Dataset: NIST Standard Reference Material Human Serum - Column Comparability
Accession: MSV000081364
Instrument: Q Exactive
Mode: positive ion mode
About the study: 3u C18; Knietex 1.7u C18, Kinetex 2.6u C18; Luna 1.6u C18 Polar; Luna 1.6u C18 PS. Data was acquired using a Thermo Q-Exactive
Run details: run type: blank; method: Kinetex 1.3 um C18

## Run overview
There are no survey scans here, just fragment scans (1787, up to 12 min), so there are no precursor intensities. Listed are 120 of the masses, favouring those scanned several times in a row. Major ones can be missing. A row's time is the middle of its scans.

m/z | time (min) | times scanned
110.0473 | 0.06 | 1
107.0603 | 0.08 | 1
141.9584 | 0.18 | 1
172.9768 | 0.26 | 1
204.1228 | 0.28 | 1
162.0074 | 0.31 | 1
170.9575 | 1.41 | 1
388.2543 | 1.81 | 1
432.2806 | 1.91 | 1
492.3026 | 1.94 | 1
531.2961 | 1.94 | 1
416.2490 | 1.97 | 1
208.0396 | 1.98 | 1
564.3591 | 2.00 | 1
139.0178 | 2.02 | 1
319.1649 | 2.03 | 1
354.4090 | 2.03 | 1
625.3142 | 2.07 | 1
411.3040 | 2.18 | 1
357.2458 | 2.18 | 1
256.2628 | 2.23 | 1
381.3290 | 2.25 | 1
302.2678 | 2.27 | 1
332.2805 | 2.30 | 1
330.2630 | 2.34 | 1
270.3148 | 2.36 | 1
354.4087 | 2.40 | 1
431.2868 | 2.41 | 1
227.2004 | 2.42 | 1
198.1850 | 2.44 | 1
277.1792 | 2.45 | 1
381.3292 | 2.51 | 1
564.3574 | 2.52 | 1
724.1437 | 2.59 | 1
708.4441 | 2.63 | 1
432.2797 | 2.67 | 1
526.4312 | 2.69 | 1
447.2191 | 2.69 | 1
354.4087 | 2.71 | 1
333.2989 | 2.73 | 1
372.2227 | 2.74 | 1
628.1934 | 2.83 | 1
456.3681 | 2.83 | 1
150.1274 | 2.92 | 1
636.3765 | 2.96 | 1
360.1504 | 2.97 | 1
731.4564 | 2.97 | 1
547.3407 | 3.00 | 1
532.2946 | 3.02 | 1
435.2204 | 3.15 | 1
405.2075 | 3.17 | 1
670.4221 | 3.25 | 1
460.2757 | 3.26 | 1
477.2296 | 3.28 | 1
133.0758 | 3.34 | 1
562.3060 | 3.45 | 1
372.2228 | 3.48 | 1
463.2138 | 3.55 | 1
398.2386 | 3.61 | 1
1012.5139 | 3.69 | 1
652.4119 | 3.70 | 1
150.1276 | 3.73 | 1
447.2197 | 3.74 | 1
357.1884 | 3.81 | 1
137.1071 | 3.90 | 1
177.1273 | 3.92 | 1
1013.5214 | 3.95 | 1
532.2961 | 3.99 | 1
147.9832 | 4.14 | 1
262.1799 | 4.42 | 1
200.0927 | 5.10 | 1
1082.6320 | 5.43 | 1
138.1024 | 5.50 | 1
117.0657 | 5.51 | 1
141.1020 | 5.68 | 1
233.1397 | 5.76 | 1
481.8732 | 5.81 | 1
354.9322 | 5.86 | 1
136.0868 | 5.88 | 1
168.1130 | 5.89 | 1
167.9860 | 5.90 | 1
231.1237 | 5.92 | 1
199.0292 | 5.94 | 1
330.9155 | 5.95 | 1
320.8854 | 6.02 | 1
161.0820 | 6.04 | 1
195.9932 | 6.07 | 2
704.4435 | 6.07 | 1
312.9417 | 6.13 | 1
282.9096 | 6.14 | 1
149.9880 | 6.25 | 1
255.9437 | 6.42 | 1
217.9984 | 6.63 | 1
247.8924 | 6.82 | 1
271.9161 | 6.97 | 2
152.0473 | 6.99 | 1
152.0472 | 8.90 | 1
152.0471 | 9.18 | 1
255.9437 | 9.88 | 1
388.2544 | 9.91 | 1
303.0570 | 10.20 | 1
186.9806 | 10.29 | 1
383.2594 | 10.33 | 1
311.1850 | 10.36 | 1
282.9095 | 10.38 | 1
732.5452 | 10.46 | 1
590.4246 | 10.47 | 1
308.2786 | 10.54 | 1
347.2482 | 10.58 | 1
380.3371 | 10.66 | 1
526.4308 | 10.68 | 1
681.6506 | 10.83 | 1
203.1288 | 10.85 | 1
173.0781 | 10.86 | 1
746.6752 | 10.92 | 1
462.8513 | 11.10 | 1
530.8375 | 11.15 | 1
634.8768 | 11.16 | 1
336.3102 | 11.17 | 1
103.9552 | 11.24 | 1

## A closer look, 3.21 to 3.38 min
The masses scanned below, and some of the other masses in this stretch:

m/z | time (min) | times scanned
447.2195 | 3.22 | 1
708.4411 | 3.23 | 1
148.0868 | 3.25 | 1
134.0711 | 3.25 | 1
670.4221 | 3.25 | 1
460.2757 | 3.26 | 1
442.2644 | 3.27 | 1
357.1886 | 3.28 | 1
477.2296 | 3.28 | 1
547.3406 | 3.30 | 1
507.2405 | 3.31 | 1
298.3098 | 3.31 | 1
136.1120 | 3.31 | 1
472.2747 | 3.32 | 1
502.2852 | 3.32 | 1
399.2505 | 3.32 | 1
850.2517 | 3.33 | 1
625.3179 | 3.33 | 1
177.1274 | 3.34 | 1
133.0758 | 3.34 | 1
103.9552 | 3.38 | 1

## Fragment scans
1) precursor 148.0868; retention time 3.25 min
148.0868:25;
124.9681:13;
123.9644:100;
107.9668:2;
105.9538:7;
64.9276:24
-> Tentative composition C8H10N3+. The call may need more than this one scan. Some main peaks are unassigned, so the spectrum may be mixed.

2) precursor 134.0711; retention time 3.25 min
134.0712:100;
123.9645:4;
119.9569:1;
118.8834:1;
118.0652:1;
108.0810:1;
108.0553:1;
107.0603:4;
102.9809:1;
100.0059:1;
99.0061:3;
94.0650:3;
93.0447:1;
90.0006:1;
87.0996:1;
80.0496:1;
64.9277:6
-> Tentative composition C7H8N3+. The call may need more than this one scan.

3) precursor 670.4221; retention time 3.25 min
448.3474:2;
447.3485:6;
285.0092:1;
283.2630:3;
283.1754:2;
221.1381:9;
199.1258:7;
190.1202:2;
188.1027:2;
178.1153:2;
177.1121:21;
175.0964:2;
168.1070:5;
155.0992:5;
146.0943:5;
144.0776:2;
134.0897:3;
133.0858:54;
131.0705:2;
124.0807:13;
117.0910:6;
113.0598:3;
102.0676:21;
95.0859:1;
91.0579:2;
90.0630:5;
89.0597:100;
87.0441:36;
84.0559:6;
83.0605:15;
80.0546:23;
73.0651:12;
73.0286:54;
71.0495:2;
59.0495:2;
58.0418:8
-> Small ions: 133.0858 C6H13O3+, 117.0910 C6H13O2+, 89.0597 C4H9O2+, 87.0441 C4H7O2+, 84.0559 C3H6N3+, 83.0605 C4H7N2+, 73.0651 C4H9O+, 73.0286 C3H5O2+. Often a marker: 133.0858 (polyethylene glycol unit), 89.0597 (polyethylene glycol unit); isomers are possible.

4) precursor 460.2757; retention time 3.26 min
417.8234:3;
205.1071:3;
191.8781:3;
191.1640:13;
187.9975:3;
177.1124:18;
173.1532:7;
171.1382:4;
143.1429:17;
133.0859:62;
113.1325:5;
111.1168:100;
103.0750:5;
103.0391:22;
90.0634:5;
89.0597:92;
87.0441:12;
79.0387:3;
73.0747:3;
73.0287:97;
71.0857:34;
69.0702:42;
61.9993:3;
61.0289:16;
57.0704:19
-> Tentative composition C19H42NO11+.
Assigned peaks: 57.0704 C4H9+; 61.0289 C2H5O2+; 69.0702 C5H9+; 71.0857 C5H11+; 73.0287 C3H5O2+; 87.0441 C4H7O2+; 89.0597 C4H9O2+; 103.0391 C4H7O3+; 103.0750 C5H11O2+; 111.1168 C8H15+; 113.1325 C8H17+; 133.0859 C6H13O3+; 143.1429 C9H19O+; 171.1382 C10H19O2+; 173.1532 C10H21O2+; 177.1124 C8H17O4+; 191.1640 C10H23O3+
Candidates for C19H38O11 [M+NH4]+, with the chance of each: O=C(O)CCOCCOCCOCCOCCOCCOCCOCCOCCO, p=0.14; O=COCCOCCOCCOCCOCCOCCOCCOCCOCCO (in silico), p=0.05; something else, p=0.81

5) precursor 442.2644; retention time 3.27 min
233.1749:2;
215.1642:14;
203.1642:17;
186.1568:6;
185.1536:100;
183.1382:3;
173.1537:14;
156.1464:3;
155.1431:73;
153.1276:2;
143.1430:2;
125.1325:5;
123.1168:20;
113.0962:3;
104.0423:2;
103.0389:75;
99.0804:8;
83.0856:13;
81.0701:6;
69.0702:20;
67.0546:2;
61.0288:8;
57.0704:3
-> Ion C19H40NO10+, likely [M+NH4]+ of C19H36O10; structure open.
Assigned peaks: 61.0288 C2H5O2+; 69.0702 C5H9+; 81.0701 C6H9+; 83.0856 C6H11+; 99.0804 C6H11O+; 103.0389 C4H7O3+; 123.1168 C9H15+; 125.1325 C9H17+; 155.1431 C10H19O+; 173.1537 C10H21O2+; 185.1536 C11H21O2+; 203.1642 C11H23O3+; 215.1642 C12H23O3+

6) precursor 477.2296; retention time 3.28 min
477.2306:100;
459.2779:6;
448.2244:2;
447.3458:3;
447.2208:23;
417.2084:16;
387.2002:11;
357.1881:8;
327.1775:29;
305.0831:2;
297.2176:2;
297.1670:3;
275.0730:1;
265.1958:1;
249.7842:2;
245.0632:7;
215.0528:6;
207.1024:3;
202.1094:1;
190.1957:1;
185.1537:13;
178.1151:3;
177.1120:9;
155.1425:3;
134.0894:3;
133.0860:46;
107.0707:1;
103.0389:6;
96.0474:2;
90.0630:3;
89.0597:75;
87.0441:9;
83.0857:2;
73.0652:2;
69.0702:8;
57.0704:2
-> Ion C20H38NaO11+, likely [M+Na]+ of C20H38O11; structure open. Another ion of the same compound would help confirm this.
Assigned peaks: 69.0702 C5H9+; 87.0441 C4H7O2+; 89.0597 C4H9O2+; 103.0389 C4H7O3+; 133.0860 C6H13O3+; 177.1120 C8H17O4+; 185.1537 C11H21O2+; 215.0528 C7H12NaO6+; 245.0632 C8H14NaO7+; 297.1670 C14H26NaO5+; 327.1775 C15H28NaO6+; 357.1881 C16H30NaO7+; 417.2084 C18H34NaO9+ (loss of C2H4O2); 447.2208 C19H36NaO10+ (loss of CH2O); 477.2306 C20H38NaO11+ precursor

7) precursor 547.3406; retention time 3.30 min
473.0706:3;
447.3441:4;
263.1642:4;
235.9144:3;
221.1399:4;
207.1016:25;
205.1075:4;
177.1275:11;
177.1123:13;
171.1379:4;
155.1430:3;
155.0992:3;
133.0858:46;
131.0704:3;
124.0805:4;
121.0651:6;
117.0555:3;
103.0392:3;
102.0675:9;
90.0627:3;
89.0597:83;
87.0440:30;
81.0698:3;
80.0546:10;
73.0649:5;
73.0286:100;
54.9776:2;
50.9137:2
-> Small ions: 133.0858 C6H13O3+, 121.0651 C8H9O+, 89.0597 C4H9O2+, 87.0440 C4H7O2+, 73.0286 C3H5O2+. Often a marker: 133.0858 (polyethylene glycol unit), 89.0597 (polyethylene glycol unit); isomers are possible.

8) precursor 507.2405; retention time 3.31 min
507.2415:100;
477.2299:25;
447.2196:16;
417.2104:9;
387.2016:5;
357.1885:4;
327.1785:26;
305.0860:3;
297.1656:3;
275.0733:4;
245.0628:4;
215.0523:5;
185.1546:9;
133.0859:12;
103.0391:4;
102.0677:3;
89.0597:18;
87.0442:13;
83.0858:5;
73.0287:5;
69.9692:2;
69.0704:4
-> Ion C21H40NaO12+, likely [M+Na]+ of C21H40O12; structure open. Another ion of the same compound would help confirm this.
Assigned peaks: 69.0704 C5H9+; 73.0287 C3H5O2+; 83.0858 C6H11+; 87.0442 C4H7O2+; 89.0597 C4H9O2+; 103.0391 C4H7O3+; 133.0859 C6H13O3+; 215.0523 C7H12NaO6+; 245.0628 C8H14NaO7+; 275.0733 C9H16NaO8+; 327.1785 C15H28NaO6+; 357.1885 C16H30NaO7+; 387.2016 C19H31O8+; 447.2196 C19H36NaO10+ (loss of C2H4O2); 477.2299 C20H38NaO11+ (loss of CH2O); 507.2415 C21H40NaO12+ precursor

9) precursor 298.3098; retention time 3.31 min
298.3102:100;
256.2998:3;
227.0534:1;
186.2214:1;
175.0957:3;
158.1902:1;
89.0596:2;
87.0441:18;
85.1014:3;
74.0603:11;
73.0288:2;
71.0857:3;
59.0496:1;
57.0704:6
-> Ion formula C19H40NO+; adduct and structure open. A better scan would help confirm this.
Assigned peaks: 57.0704 C4H9+; 59.0496 C3H7O+; 71.0857 C5H11+; 74.0603 C3H8NO+; 85.1014 C6H13+; 158.1902 C10H24N+; 186.2214 C12H28N+; 256.2998 C17H38N+ (loss of C2H2O); 298.3102 C19H40NO+ precursor
Candidates for C19H39NO [M+H]+, with the chance of each: 1-(hexadecylamino)propan-2-one, CCCCCCCCCCCCCCCCNCC(C)=O, p=0.07; N-hexadecylpropanamide, CCCCCCCCCCCCCCCCNC(=O)CC, p=0.04; N-hexadecyl-N-methylacetamide, CCCCCCCCCCCCCCCCN(C)C(C)=O, p=0.04; something else, p=0.85

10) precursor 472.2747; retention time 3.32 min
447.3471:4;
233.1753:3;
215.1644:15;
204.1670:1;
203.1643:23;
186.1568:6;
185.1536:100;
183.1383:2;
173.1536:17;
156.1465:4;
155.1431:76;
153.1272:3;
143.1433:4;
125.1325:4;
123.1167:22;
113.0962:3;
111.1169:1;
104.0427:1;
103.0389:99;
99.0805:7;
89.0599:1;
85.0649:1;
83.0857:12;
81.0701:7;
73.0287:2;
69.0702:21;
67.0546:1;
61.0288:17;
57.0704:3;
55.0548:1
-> Ion C20H42NO11+, likely [M+NH4]+ of C20H38O11; structure open.
Assigned peaks: 61.0288 C2H5O2+; 69.0702 C5H9+; 81.0701 C6H9+; 83.0857 C6H11+; 99.0805 C6H11O+; 103.0389 C4H7O3+; 123.1167 C9H15+; 155.1431 C10H19O+; 173.1536 C10H21O2+; 185.1536 C11H21O2+; 203.1643 C11H23O3+; 215.1644 C12H23O3+

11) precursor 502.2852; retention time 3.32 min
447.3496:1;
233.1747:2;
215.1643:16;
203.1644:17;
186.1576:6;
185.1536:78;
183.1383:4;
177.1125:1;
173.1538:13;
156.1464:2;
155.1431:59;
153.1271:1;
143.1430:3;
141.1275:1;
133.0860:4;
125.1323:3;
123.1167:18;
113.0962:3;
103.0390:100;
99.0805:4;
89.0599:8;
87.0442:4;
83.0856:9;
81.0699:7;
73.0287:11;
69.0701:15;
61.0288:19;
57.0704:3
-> Ion C21H44NO12+, likely [M+NH4]+ of C21H40O12; structure open.
Assigned peaks: 61.0288 C2H5O2+; 69.0701 C5H9+; 73.0287 C3H5O2+; 81.0699 C6H9+; 83.0856 C6H11+; 89.0599 C4H9O2+; 99.0805 C6H11O+; 103.0390 C4H7O3+; 123.1167 C9H15+; 155.1431 C10H19O+; 173.1538 C10H21O2+; 183.1383 C11H19O2+; 185.1536 C11H21O2+; 203.1644 C11H23O3+; 215.1643 C12H23O3+

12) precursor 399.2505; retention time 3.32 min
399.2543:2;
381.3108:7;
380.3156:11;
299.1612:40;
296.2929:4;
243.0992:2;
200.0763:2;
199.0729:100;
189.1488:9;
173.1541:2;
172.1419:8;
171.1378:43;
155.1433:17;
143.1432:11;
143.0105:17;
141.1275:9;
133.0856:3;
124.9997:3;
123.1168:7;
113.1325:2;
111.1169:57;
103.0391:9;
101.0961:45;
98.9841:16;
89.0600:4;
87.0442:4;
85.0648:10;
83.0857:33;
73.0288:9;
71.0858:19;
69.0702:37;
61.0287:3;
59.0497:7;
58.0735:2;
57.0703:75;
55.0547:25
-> Likely Tri(butoxyethyl)phosphate, CCCCOCCOP(=O)(OCCOCCCC)OCCOCCCC or a close isomer (C18H39O7P, [M+H]+). Class: Organic phosphoric acids and derivatives.
Assigned peaks: 55.0547 C4H7+; 57.0703 C4H9+; 59.0497 C3H7O+; 69.0702 C5H9+; 71.0858 C5H11+; 73.0288 C3H5O2+; 83.0857 C6H11+; 85.0648 C5H9O+; 87.0442 C4H7O2+; 98.9841 H4O4P+; 101.0961 C6H13O+; 103.0391 C4H7O3+; 111.1169 C8H15+; 123.1168 C9H15+; 141.1275 C9H17O+; 143.0105 C2H8O5P+; 143.1432 C9H19O+; 155.1433 C10H19O+; 171.1378 C10H19O2+; 189.1488 C10H21O3+; 199.0729 C6H16O5P+; 299.1612 C12H28O6P+; 399.2543 C18H40O7P+ precursor
Candidates for C18H39O7P [M+H]+, with the chance of each: Tri(butoxyethyl)phosphate, CCCCOCCOP(=O)(OCCOCCCC)OCCOCCCC, p=0.47; something else, p=0.53

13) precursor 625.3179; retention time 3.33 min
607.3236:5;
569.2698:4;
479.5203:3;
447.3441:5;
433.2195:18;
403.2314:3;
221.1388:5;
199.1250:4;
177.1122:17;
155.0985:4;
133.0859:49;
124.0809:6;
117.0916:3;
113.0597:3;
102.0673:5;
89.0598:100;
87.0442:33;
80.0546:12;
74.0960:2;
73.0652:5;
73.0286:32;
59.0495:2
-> Small ions: 133.0859 C6H13O3+, 89.0598 C4H9O2+, 87.0442 C4H7O2+, 73.0286 C3H5O2+. Often a marker: 133.0859 (polyethylene glycol unit), 89.0598 (polyethylene glycol unit); isomers are possible.

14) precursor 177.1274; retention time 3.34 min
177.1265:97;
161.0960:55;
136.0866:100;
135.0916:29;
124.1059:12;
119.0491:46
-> Ion C12H17O+, likely [M+H]+ of C12H16O; structure open.

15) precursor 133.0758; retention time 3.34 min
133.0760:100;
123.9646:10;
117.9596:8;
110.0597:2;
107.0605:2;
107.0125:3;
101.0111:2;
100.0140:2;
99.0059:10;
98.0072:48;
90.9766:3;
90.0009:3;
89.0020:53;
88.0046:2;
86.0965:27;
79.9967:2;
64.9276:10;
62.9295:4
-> Tentative composition C8H9N2+. Another ion of the same compound would help confirm this. Some main peaks are unassigned, so the spectrum may be mixed.

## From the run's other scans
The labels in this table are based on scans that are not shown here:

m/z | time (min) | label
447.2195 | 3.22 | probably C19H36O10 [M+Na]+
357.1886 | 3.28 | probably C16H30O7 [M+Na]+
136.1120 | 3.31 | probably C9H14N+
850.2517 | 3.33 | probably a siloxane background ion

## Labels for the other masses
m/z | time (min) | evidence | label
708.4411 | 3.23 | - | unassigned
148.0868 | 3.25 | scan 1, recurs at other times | tentatively C8H10N3+ (the spectrum may be mixed) (perhaps background, or a peak's tail)
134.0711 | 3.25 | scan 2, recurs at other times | tentatively C7H8N3+ (perhaps background, or a peak's tail)
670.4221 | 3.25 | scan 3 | unassigned
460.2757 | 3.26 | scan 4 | tentatively C19H42NO11+
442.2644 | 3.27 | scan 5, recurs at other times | probably C19H36O10 [M+NH4]+ (perhaps background, or a peak's tail)
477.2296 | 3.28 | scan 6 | probably C20H38O11 [M+Na]+
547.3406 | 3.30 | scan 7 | unassigned
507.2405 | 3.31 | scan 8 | probably C21H40O12 [M+Na]+
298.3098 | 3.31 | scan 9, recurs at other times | probably C19H40NO+ (perhaps background, or a peak's tail)
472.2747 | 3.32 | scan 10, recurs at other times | probably C20H38O11 [M+NH4]+ (perhaps background, or a peak's tail)
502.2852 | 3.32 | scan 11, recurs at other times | probably C21H40O12 [M+NH4]+ (perhaps background, or a peak's tail)
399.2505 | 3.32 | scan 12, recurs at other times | likely Tri(butoxyethyl)phosphate or an isomer, C18H39O7P [M+H]+, usually a lab contaminant (perhaps background, or a peak's tail)
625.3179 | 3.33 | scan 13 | unassigned
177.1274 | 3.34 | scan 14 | probably C12H16O [M+H]+
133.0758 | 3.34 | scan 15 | tentatively C8H9N2+ (the spectrum may be mixed)
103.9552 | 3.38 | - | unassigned